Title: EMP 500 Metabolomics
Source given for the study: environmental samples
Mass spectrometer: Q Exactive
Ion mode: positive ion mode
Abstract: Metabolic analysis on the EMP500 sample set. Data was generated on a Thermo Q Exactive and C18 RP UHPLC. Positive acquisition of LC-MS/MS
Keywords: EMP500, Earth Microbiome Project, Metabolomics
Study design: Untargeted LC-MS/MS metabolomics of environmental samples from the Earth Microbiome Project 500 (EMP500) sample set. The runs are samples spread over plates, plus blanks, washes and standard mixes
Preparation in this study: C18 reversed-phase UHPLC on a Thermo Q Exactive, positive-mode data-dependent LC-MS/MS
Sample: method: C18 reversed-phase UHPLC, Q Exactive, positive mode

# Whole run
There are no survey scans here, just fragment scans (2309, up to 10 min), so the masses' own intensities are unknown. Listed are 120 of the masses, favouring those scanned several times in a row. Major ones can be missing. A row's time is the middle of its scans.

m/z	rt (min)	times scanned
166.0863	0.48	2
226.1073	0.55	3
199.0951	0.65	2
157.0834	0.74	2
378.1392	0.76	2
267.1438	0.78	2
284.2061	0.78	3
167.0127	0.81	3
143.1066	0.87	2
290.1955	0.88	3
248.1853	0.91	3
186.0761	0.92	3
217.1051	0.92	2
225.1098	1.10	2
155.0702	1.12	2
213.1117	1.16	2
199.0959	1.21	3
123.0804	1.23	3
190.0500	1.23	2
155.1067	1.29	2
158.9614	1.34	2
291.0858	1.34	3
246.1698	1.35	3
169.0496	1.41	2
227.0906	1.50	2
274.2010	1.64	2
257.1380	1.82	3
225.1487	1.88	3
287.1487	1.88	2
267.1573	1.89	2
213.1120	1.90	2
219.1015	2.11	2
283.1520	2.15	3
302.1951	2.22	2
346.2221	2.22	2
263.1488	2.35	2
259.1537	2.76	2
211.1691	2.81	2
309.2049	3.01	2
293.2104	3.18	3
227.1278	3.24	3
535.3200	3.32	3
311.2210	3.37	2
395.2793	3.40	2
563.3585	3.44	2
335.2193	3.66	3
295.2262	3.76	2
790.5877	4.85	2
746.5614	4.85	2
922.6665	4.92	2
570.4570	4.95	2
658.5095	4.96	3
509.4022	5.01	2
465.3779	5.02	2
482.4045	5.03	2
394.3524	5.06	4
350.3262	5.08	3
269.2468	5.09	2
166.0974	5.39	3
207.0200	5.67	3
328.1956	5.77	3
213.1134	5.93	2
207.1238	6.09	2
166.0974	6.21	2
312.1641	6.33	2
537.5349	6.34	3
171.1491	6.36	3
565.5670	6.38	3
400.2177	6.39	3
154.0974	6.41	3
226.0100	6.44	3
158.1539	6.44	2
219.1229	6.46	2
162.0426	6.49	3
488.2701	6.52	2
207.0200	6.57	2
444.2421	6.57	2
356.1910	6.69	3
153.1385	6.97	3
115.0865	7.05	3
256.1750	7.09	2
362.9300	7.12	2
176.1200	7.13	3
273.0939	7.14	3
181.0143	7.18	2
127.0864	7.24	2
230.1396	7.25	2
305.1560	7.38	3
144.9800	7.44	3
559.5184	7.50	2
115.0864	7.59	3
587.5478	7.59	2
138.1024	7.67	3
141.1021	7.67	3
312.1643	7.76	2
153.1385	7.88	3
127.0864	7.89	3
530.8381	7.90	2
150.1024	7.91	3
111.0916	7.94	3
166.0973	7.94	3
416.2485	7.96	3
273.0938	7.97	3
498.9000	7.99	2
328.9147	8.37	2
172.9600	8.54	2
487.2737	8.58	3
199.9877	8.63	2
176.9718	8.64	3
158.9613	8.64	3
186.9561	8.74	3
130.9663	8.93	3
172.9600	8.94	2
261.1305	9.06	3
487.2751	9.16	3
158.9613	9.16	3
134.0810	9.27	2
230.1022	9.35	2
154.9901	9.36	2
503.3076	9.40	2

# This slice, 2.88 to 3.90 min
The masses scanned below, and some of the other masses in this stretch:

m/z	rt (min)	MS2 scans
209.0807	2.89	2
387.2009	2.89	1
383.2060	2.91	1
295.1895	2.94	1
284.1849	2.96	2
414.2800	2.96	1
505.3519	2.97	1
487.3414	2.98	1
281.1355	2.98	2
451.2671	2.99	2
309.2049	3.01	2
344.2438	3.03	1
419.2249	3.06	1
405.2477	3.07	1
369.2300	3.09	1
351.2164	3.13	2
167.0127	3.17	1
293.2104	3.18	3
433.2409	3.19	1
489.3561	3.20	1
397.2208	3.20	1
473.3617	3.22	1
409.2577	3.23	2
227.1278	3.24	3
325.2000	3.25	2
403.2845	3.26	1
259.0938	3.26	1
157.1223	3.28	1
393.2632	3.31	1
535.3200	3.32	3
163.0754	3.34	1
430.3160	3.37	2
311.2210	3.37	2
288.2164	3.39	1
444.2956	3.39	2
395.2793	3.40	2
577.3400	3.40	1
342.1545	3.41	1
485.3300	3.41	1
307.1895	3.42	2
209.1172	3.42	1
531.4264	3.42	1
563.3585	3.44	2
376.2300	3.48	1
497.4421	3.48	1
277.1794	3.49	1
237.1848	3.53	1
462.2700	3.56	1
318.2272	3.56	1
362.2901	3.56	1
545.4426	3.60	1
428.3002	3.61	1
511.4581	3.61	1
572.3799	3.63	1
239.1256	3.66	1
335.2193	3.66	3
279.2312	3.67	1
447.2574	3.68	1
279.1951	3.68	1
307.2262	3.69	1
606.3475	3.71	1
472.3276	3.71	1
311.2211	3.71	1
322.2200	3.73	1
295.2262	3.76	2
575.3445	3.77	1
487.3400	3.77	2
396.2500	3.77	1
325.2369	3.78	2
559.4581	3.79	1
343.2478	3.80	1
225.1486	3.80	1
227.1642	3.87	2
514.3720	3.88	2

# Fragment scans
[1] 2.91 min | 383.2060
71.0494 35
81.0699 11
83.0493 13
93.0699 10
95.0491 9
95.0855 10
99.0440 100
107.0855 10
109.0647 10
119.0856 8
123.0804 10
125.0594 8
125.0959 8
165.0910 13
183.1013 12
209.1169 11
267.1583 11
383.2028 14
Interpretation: Ion formula C20H31O7+; adduct and structure open. This ion alone may not settle the call. (p = 0.93).
Fragment ions:
  383.2028 C20H31O7+ (precursor)
  267.1583 C15H23O4+
  209.1169 C12H17O3+
  183.1013 C10H15O3+
  165.0910 C10H13O2+
  125.0959 C8H13O+
  125.0594 C7H9O2+
  123.0804 C8H11O+
  119.0856 C9H11+
  109.0647 C7H9O+
  107.0855 C8H11+
  99.0440 C5H7O2+
  95.0855 C7H11+
  95.0491 C6H7O+
  93.0699 C7H9+
  83.0493 C5H7O+
  81.0699 C6H9+
  71.0494 C4H7O+

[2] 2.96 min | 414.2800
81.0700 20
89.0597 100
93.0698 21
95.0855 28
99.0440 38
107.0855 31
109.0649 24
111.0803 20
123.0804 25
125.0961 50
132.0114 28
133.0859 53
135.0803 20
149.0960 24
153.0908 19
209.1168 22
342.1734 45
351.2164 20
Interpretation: Fragments with one fitting formula: 133.0859 C6H13O3+, 125.0961 C8H13O+, 123.0804 C8H11O+, 109.0649 C7H9O+, 107.0855 C8H11+, 99.0440 C5H7O2+, 95.0855 C7H11+, 93.0698 C7H9+, 89.0597 C4H9O2+, 81.0700 C6H9+. Possible markers: 133.0859 (polyethylene glycol unit), 89.0597 (polyethylene glycol unit). No confident formula. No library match.

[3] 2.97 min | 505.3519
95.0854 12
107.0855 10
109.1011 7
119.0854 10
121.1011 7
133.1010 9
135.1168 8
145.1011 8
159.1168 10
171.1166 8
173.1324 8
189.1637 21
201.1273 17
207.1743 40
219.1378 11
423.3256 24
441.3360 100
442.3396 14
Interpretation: Ion C30H49O6+, likely [M+H]+ of C30H48O6; structure open. (p = 0.97).
Fragment ions:
  441.3360 C29H45O3+
  423.3256 C29H43O2+
  219.1378 C14H19O2+
  207.1743 C14H23O+
  201.1273 C14H17O+
  189.1637 C14H21+
  173.1324 C13H17+
  171.1166 C13H15+
  159.1168 C12H15+
  145.1011 C11H13+
  135.1168 C10H15+
  133.1010 C10H13+
  121.1011 C9H13+
  119.0854 C9H11+
  109.1011 C8H13+
  107.0855 C8H11+
  95.0854 C7H11+

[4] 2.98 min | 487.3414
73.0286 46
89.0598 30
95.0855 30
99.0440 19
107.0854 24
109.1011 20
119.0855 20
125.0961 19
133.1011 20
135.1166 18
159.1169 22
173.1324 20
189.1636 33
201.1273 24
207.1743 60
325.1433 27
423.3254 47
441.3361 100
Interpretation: Comes out with scan 3, and the two masses fit one molecule, C30H48O6, as [M+H]+ there and [M+H-H2O]+ here. The ion is then C30H47O5+.
Fragment ions:
  441.3361 C29H45O3+
  423.3254 C29H43O2+
  207.1743 C14H23O+
  201.1273 C14H17O+
  189.1636 C14H21+
  173.1324 C13H17+
  159.1169 C12H15+
  135.1166 C10H15+
  133.1011 C10H13+
  125.0961 C8H13O+
  119.0855 C9H11+
  109.1011 C8H13+
  107.0854 C8H11+
  99.0440 C5H7O2+
  95.0855 C7H11+
  73.0286 C3H5O2+

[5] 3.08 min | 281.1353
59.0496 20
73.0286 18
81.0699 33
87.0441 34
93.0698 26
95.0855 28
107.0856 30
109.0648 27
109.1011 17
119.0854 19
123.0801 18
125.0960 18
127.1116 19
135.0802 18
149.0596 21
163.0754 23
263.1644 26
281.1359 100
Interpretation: Ion formula C13H22NaO5+; adduct and structure open. This ion alone may not settle the call. (p = 0.94).
Fragment ions:
  281.1359 C13H22NaO5+ (precursor)
  163.0754 C10H11O2+
  149.0596 C9H9O2+
  135.0802 C9H11O+
  127.1116 C8H15O+
  125.0960 C8H13O+
  123.0801 C8H11O+
  119.0854 C9H11+
  109.1011 C8H13+
  109.0648 C7H9O+
  107.0856 C8H11+
  95.0855 C7H11+
  93.0698 C7H9+
  87.0441 C4H7O2+
  81.0699 C6H9+
  73.0286 C3H5O2+
  59.0496 C3H7O+

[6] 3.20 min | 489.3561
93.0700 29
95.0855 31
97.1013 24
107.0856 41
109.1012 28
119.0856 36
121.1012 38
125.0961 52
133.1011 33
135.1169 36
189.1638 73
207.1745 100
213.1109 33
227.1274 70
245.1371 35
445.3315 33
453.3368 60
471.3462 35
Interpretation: Ion formula C30H49O5+; adduct and structure open. (p = 1.00).
Fragment ions:
  471.3462 C30H47O4+
  453.3368 C30H45O3+
  445.3315 C28H45O4+
  245.1371 C12H21O5+
  227.1274 C12H19O4+
  207.1745 C14H23O+
  189.1638 C14H21+
  135.1169 C10H15+
  133.1011 C10H13+
  125.0961 C8H13O+
  121.1012 C9H13+
  119.0856 C9H11+
  109.1012 C8H13+
  107.0856 C8H11+
  97.1013 C7H13+
  95.0855 C7H11+
  93.0700 C7H9+

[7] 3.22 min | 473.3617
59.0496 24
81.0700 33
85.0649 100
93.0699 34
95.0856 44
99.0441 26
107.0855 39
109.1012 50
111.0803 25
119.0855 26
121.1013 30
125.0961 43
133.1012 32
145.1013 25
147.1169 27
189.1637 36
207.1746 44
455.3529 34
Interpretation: Ion formula C30H49O4+; adduct and structure open. (p = 1.00).
Fragment ions:
  455.3529 C30H47O3+
  207.1746 C14H23O+
  189.1637 C14H21+
  147.1169 C11H15+
  145.1013 C11H13+
  133.1012 C10H13+
  125.0961 C8H13O+
  121.1013 C9H13+
  119.0855 C9H11+
  111.0803 C7H11O+
  109.1012 C8H13+
  107.0855 C8H11+
  99.0441 C5H7O2+
  95.0856 C7H11+
  93.0699 C7H9+
  85.0649 C5H9O+
  81.0700 C6H9+
  59.0496 C3H7O+

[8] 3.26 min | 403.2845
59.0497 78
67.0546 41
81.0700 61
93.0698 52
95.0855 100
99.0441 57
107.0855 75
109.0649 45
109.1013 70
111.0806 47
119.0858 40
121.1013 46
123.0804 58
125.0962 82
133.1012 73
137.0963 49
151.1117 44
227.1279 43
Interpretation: Ion formula C25H39O4+; adduct and structure open. (p = 0.97).
Fragment ions:
  227.1279 C12H19O4+
  151.1117 C10H15O+
  137.0963 C9H13O+
  133.1012 C10H13+
  125.0962 C8H13O+
  123.0804 C8H11O+
  121.1013 C9H13+
  119.0858 C9H11+
  111.0806 C7H11O+
  109.1013 C8H13+
  109.0649 C7H9O+
  107.0855 C8H11+
  99.0441 C5H7O2+
  95.0855 C7H11+
  93.0698 C7H9+
  81.0700 C6H9+
  67.0546 C5H7+
  59.0497 C3H7O+

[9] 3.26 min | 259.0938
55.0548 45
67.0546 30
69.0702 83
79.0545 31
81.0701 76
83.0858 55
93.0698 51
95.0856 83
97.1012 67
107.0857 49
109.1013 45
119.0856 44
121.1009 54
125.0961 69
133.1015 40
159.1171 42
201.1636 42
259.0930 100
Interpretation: Ion C13H16NaO4+, likely [M+Na]+ of C13H16O4; structure open. (p = 0.87).
Fragment ions:
  259.0930 C13H16NaO4+ (precursor)
  133.1015 C10H13+
  125.0961 C8H13O+
  121.1009 C9H13+
  119.0856 C9H11+
  109.1013 C8H13+
  107.0857 C8H11+
  97.1012 C7H13+
  95.0856 C7H11+
  93.0698 C7H9+
  83.0858 C6H11+
  81.0701 C6H9+
  79.0545 C6H7+
  69.0702 C5H9+
  67.0546 C5H7+
  55.0548 C4H7+

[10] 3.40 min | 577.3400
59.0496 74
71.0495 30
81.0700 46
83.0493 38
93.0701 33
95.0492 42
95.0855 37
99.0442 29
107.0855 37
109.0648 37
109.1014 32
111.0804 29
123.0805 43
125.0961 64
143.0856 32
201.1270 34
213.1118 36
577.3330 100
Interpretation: Formula candidates: C29H53O9S+, score 0.65. Under C29H53O9S+: peaks explained: 213.1118 C11H17O4+, 201.1270 C14H17O+, 143.0856 C11H11+, 125.0961 C8H13O+, 123.0805 C8H11O+, 111.0804 C7H11O+, 109.1014 C8H13+, 109.0648 C7H9O+, 107.0855 C8H11+, 99.0442 C5H7O2+, 95.0855 C7H11+, 95.0492 C6H7O+, 93.0701 C7H9+, 83.0493 C5H7O+, 81.0700 C6H9+, 71.0495 C4H7O+, 59.0496 C3H7O+. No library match.

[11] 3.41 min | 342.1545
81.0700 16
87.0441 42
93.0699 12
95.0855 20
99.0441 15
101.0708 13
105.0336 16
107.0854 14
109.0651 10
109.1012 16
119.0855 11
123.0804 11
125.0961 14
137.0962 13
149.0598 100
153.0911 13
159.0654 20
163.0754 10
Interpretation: Ion C16H24NO7+, likely [M+NH4]+ of C16H20O7; structure open. (p = 0.95). Likely class: Benzene and substituted derivatives.
Fragment ions:
  163.0754 C10H11O2+
  159.0654 C7H11O4+
  153.0911 C9H13O2+
  149.0598 C9H9O2+
  137.0962 C9H13O+
  125.0961 C8H13O+
  123.0804 C8H11O+
  119.0855 C9H11+
  109.1012 C8H13+
  109.0651 C7H9O+
  107.0854 C8H11+
  105.0336 C7H5O+
  99.0441 C5H7O2+
  95.0855 C7H11+
  93.0699 C7H9+
  87.0441 C4H7O2+
  81.0700 C6H9+

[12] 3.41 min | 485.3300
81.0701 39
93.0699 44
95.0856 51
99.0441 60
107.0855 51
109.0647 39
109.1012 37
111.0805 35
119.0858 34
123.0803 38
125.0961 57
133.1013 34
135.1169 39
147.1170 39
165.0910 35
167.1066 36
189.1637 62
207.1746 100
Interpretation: Fragments with one fitting formula: 147.1170 C11H15+, 135.1169 C10H15+, 133.1013 C10H13+, 125.0961 C8H13O+, 119.0858 C9H11+, 111.0805 C7H11O+, 109.1012 C8H13+, 107.0855 C8H11+, 99.0441 C5H7O2+, 95.0856 C7H11+, 93.0699 C7H9+, 81.0701 C6H9+. Formula candidates: C27H49O5S+, score 0.29; C23H49O10+, score 0.18. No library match.

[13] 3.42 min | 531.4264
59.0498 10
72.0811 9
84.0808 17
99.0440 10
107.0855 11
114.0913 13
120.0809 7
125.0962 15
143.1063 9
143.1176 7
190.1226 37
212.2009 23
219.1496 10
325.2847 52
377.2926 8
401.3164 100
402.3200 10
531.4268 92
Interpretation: Ion C31H55N4O3+, likely [M+H]+ of C31H54N4O3; structure open. (p = 0.76).
Fragment ions:
  531.4268 C31H55N4O3+ (precursor)
  401.3164 C25H41N2O2+
  325.2847 C19H37N2O2+
  219.1496 C13H19N2O+
  212.2009 C13H26NO+
  190.1226 C12H16NO+
  143.1176 C7H15N2O+
  143.1063 C8H15O2+
  125.0962 C8H13O+
  120.0809 C8H10N+
  114.0913 C6H12NO+
  107.0855 C8H11+
  99.0440 C5H7O2+
  84.0808 C5H10N+
  72.0811 C4H10N+
  59.0498 C3H7O+

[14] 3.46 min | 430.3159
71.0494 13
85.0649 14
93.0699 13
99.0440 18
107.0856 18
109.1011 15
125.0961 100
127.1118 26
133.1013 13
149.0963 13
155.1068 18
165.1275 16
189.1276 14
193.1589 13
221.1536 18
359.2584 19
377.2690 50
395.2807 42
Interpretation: Ion C23H44NO6+, likely [M+NH4]+ of C23H40O6; structure open. (p = 0.91).
Fragment ions:
  395.2807 C23H39O5+
  377.2690 C23H37O4+
  359.2584 C23H35O3+
  221.1536 C14H21O2+
  193.1589 C13H21O+
  189.1276 C13H17O+
  165.1275 C11H17O+
  155.1068 C9H15O2+
  149.0963 C10H13O+
  133.1013 C10H13+
  127.1118 C8H15O+
  125.0961 C8H13O+
  109.1011 C8H13+
  107.0856 C8H11+
  99.0440 C5H7O2+
  93.0699 C7H9+
  85.0649 C5H9O+
  71.0494 C4H7O+

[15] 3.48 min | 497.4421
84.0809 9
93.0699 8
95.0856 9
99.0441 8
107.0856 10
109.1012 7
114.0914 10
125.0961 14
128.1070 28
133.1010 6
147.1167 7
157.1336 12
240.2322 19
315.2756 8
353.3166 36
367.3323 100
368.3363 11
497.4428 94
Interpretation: Tentative composition C28H57N4O3+. (p = 0.51).
Fragment ions:
  497.4428 C28H57N4O3+ (precursor)
  367.3323 C22H43N2O2+
  353.3166 C21H41N2O2+
  315.2756 C16H35N4O2+
  240.2322 C15H30NO+
  157.1336 C8H17N2O+
  147.1167 C11H15+
  133.1010 C10H13+
  128.1070 C7H14NO+
  125.0961 C8H13O+
  114.0914 C6H12NO+
  109.1012 C8H13+
  107.0856 C8H11+
  99.0441 C5H7O2+
  95.0856 C7H11+
  93.0699 C7H9+
  84.0809 C5H10N+

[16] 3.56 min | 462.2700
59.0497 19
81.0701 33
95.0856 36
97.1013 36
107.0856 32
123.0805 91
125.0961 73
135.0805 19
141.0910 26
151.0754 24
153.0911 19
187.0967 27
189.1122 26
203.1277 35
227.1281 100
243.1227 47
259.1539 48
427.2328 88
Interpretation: Ion C22H40NO9+, likely [M+NH4]+ of C22H36O9; structure open. (p = 0.97).
Fragment ions:
  427.2328 C22H35O8+
  259.1539 C13H23O5+
  243.1227 C12H19O5+
  227.1281 C12H19O4+
  203.1277 C10H19O4+
  189.1122 C9H17O4+
  187.0967 C9H15O4+
  153.0911 C9H13O2+
  151.0754 C9H11O2+
  141.0910 C8H13O2+
  135.0805 C9H11O+
  125.0961 C8H13O+
  123.0805 C8H11O+
  107.0856 C8H11+
  97.1013 C7H13+
  95.0856 C7H11+
  81.0701 C6H9+
  59.0497 C3H7O+

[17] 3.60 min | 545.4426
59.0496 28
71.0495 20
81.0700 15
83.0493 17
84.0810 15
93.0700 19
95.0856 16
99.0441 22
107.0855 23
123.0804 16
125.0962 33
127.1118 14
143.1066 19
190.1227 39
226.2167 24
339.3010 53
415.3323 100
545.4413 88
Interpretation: Tentative composition C32H57N4O3+. This ion alone may not settle the call. (p = 0.55).
Fragment ions:
  545.4413 C32H57N4O3+ (precursor)
  415.3323 C26H43N2O2+
  339.3010 C20H39N2O2+
  226.2167 C14H28NO+
  190.1227 C12H16NO+
  143.1066 C8H15O2+
  127.1118 C8H15O+
  125.0962 C8H13O+
  123.0804 C8H11O+
  107.0855 C8H11+
  99.0441 C5H7O2+
  95.0856 C7H11+
  93.0700 C7H9+
  84.0810 C5H10N+
  83.0493 C5H7O+
  81.0700 C6H9+
  71.0495 C4H7O+
  59.0496 C3H7O+

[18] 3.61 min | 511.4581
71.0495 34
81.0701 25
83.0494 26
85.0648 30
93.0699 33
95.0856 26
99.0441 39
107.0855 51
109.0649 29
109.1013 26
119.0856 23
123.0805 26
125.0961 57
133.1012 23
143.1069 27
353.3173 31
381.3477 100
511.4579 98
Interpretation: Fragments with one fitting formula: 143.1069 C8H15O2+, 133.1012 C10H13+, 125.0961 C8H13O+, 123.0805 C8H11O+, 119.0856 C9H11+, 109.1013 C8H13+, 109.0649 C7H9O+, 107.0855 C8H11+, 99.0441 C5H7O2+, 95.0856 C7H11+, 93.0699 C7H9+, 85.0648 C5H9O+, 83.0494 C5H7O+, 81.0701 C6H9+, 71.0495 C4H7O+. Formula candidates: C29H59N4O3+, score 0.37. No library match.

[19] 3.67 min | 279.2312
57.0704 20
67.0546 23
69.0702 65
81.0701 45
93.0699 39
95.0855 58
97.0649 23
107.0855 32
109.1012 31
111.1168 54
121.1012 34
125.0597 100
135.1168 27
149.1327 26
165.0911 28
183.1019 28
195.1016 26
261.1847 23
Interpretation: Ion formula C18H31O2+; adduct and structure open. (p = 1.00).
Fragment ions:
  165.0911 C10H13O2+
  149.1327 C11H17+
  135.1168 C10H15+
  125.0597 C7H9O2+
  121.1012 C9H13+
  111.1168 C8H15+
  109.1012 C8H13+
  107.0855 C8H11+
  97.0649 C6H9O+
  95.0855 C7H11+
  93.0699 C7H9+
  81.0701 C6H9+
  69.0702 C5H9+
  67.0546 C5H7+
  57.0704 C4H9+

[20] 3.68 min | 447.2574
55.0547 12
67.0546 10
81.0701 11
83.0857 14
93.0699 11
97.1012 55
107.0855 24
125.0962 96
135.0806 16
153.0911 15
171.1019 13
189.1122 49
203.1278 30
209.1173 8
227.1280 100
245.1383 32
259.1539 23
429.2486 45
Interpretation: Ion C22H39O9+, likely [M+H]+ of C22H38O9; structure open. (p = 0.98).
Fragment ions:
  429.2486 C22H37O8+
  259.1539 C13H23O5+
  245.1383 C12H21O5+
  227.1280 C12H19O4+
  209.1173 C12H17O3+
  203.1278 C10H19O4+
  189.1122 C9H17O4+
  171.1019 C9H15O3+
  153.0911 C9H13O2+
  135.0806 C9H11O+
  125.0962 C8H13O+
  107.0855 C8H11+
  97.1012 C7H13+
  93.0699 C7H9+
  83.0857 C6H11+
  81.0701 C6H9+
  67.0546 C5H7+
  55.0547 C4H7+

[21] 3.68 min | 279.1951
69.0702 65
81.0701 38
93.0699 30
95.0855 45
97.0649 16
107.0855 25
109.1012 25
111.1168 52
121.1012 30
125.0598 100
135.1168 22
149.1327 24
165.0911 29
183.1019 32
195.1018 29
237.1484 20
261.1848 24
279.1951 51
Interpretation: Ion formula C17H27O3+; adduct and structure open. (p = 1.00).
Fragment ions:
  279.1951 C17H27O3+ (precursor)
  261.1848 C17H25O2+
  237.1484 C14H21O3+
  195.1018 C11H15O3+
  183.1019 C10H15O3+
  165.0911 C10H13O2+
  149.1327 C11H17+
  135.1168 C10H15+
  125.0598 C7H9O2+
  121.1012 C9H13+
  111.1168 C8H15+
  109.1012 C8H13+
  107.0855 C8H11+
  97.0649 C6H9O+
  95.0855 C7H11+
  93.0699 C7H9+
  81.0701 C6H9+
  69.0702 C5H9+

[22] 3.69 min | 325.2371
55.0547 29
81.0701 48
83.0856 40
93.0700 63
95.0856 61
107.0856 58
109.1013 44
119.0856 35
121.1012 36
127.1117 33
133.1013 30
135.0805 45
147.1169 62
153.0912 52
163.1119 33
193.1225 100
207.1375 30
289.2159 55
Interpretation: Ion C19H33O4+, likely [M+H]+ of C19H32O4; structure open. (p = 0.85).
Fragment ions:
  289.2159 C19H29O2+
  207.1375 C13H19O2+
  193.1225 C12H17O2+
  163.1119 C11H15O+
  153.0912 C9H13O2+
  147.1169 C11H15+
  135.0805 C9H11O+
  133.1013 C10H13+
  127.1117 C8H15O+
  121.1012 C9H13+
  119.0856 C9H11+
  109.1013 C8H13+
  107.0856 C8H11+
  95.0856 C7H11+
  93.0700 C7H9+
  83.0856 C6H11+
  81.0701 C6H9+
  55.0547 C4H7+

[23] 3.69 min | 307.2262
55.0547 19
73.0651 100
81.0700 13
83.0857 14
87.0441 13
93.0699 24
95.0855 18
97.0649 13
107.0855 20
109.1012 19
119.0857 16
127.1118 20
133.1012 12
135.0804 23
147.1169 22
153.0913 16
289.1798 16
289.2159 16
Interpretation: Ion formula C19H31O3+; adduct and structure open. (p = 1.00).
Fragment ions:
  289.2159 C19H29O2+
  153.0913 C9H13O2+
  147.1169 C11H15+
  135.0804 C9H11O+
  133.1012 C10H13+
  127.1118 C8H15O+
  119.0857 C9H11+
  109.1012 C8H13+
  107.0855 C8H11+
  97.0649 C6H9O+
  95.0855 C7H11+
  93.0699 C7H9+
  87.0441 C4H7O2+
  83.0857 C6H11+
  81.0700 C6H9+
  73.0651 C4H9O+
  55.0547 C4H7+

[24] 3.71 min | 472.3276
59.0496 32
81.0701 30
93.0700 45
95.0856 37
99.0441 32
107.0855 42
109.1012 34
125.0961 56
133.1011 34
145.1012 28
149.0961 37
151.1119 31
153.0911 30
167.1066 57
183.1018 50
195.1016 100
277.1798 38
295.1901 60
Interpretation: Ion C25H46NO7+, likely [M+NH4]+ of C25H42O7; structure open. (p = 0.98).
Fragment ions:
  295.1901 C17H27O4+
  195.1016 C11H15O3+
  183.1018 C10H15O3+
  167.1066 C10H15O2+
  153.0911 C9H13O2+
  151.1119 C10H15O+
  149.0961 C10H13O+
  145.1012 C11H13+
  133.1011 C10H13+
  125.0961 C8H13O+
  109.1012 C8H13+
  107.0855 C8H11+
  99.0441 C5H7O2+
  95.0856 C7H11+
  93.0700 C7H9+
  81.0701 C6H9+
  59.0496 C3H7O+

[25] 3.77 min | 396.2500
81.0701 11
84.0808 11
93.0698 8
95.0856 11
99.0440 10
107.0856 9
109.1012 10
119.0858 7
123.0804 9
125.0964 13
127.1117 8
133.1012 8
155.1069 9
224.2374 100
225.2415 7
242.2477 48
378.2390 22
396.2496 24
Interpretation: Precursor loses H2O to 378.2390. Formula candidates: C18H39NO6P+, score 0.75; C20H34N3O5+, score 0.18. If right, neutral C18H38NO6P, [M+H]+. Under C18H39NO6P+: assigned product ions: 378.2390 C18H37NO5P+, 242.2477 C15H32NO+, 224.2374 C15H30N+, 155.1069 C9H15O2+, 133.1012 C10H13+, 127.1117 C8H15O+, 125.0964 C8H13O+, 123.0804 C8H11O+, 119.0858 C9H11+, 109.1012 C8H13+, 107.0856 C8H11+, 99.0440 C5H7O2+, 95.0856 C7H11+, 93.0698 C7H9+, 84.0808 C5H10N+, 81.0701 C6H9+. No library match. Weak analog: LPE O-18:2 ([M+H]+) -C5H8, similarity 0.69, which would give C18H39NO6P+.

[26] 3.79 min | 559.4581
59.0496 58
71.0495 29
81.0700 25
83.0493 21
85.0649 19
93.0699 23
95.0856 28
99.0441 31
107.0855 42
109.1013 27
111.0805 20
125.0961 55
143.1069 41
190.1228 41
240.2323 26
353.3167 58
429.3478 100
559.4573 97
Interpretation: Fragments with one fitting formula: 143.1069 C8H15O2+, 125.0961 C8H13O+, 111.0805 C7H11O+, 109.1013 C8H13+, 107.0855 C8H11+, 99.0441 C5H7O2+, 95.0856 C7H11+, 93.0699 C7H9+, 85.0649 C5H9O+, 83.0493 C5H7O+, 81.0700 C6H9+, 71.0495 C4H7O+, 59.0496 C3H7O+. Formula candidates: C33H59N4O3+, score 0.15. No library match.

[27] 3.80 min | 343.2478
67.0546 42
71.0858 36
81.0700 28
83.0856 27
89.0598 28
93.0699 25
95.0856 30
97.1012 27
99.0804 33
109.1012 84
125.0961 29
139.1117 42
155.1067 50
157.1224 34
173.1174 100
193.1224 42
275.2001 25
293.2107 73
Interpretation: A weak lead: FA 18:2;O3 methyl ester, C19H34O5, [M+H]+. (p = 0.51).
Fragment ions:
  293.2107 C18H29O3+
  275.2001 C18H27O2+
  173.1174 C9H17O3+
  157.1224 C9H17O2+
  155.1067 C9H15O2+
  139.1117 C9H15O+
  125.0961 C8H13O+
  109.1012 C8H13+
  99.0804 C6H11O+
  97.1012 C7H13+
  95.0856 C7H11+
  93.0699 C7H9+
  83.0856 C6H11+
  81.0700 C6H9+
  71.0858 C5H11+
  67.0546 C5H7+

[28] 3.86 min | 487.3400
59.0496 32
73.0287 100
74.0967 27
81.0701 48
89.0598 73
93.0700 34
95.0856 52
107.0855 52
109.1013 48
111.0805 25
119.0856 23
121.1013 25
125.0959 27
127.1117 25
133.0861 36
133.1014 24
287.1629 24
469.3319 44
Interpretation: Ion formula C30H47O5+; adduct and structure open. (p = 0.99).
Fragment ions:
  469.3319 C30H45O4+
  287.1629 C18H23O3+
  133.1014 C10H13+
  127.1117 C8H15O+
  125.0959 C8H13O+
  121.1013 C9H13+
  119.0856 C9H11+
  111.0805 C7H11O+
  109.1013 C8H13+
  107.0855 C8H11+
  95.0856 C7H11+
  93.0700 C7H9+
  81.0701 C6H9+
  73.0287 C3H5O2+
  59.0496 C3H7O+

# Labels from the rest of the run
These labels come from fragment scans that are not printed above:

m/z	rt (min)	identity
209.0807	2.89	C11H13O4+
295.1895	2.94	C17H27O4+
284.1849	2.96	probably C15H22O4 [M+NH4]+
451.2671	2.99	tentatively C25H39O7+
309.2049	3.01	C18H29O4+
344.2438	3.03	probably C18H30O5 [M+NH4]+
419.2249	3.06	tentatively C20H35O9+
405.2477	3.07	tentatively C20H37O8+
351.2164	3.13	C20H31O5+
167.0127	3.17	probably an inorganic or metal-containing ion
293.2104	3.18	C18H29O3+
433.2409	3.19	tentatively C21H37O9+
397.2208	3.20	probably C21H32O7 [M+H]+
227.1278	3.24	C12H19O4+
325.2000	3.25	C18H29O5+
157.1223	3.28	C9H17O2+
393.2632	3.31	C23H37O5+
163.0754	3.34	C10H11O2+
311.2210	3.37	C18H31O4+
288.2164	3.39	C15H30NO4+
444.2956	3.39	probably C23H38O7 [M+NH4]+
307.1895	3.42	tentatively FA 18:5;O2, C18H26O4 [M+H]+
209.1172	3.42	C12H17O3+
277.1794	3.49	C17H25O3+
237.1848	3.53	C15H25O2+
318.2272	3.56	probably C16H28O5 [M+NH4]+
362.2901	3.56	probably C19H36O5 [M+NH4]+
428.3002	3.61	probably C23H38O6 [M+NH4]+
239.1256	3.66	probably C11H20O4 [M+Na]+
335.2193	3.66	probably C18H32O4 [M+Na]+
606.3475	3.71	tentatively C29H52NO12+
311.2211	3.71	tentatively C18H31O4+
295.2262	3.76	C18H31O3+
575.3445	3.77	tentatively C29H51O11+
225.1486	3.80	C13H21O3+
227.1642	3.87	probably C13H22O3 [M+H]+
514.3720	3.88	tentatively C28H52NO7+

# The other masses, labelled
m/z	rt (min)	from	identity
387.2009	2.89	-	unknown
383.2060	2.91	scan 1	probably C20H31O7+
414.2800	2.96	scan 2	unknown
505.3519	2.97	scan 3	probably C30H48O6 [M+H]+
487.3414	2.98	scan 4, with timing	probably [M+H-H2O]+ of the molecule that gives 505.3519 (C30H48O6)
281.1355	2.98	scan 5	probably C13H22NaO5+
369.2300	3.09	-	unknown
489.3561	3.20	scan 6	C30H49O5+
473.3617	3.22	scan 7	C30H49O4+
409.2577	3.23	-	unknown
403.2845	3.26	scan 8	C25H39O4+
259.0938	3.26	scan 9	probably C13H16O4 [M+Na]+
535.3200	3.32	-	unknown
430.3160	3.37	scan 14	probably C23H40O6 [M+NH4]+
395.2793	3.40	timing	probably [M+H-H2O]+ of the molecule that gives 430.3160 (C23H40O6)
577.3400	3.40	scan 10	unknown
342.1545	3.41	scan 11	probably C16H20O7 [M+NH4]+
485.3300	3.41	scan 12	unknown
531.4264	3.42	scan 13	probably C31H54N4O3 [M+H]+
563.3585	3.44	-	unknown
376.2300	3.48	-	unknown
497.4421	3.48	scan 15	tentatively C28H57N4O3+
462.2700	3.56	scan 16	probably C22H36O9 [M+NH4]+
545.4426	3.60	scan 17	tentatively C32H57N4O3+
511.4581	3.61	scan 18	unknown
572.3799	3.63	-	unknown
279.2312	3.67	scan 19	C18H31O2+
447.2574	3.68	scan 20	probably C22H38O9 [M+H]+
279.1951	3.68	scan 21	C17H27O3+
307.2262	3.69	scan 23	C19H31O3+
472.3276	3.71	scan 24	probably C25H42O7 [M+NH4]+
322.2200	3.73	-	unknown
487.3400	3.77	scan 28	C30H47O5+
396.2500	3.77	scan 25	unknown
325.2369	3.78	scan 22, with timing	probably [M+H-H2O]+ of the molecule that gives 343.2478 (tentatively FA 18:2;O3 methyl ester)
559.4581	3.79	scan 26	unknown
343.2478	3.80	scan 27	tentatively FA 18:2;O3 methyl ester, C19H34O5 [M+H]+

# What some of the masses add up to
- At 2.97 min, 2 masses probably come from one molecule, C30H48O6: 505.3519 [M+H]+ and 487.3414 [M+H-H2O]+.
- At 3.37 min, 2 masses probably come from one molecule, C23H40O6: 430.3160 [M+NH4]+ and 395.2793 [M+H-H2O]+.
- At 3.80 min, 2 masses probably come from one molecule, tentatively FA 18:2;O3 methyl ester (C19H34O5): 343.2478 [M+H]+ and 325.2369 [M+H-H2O]+.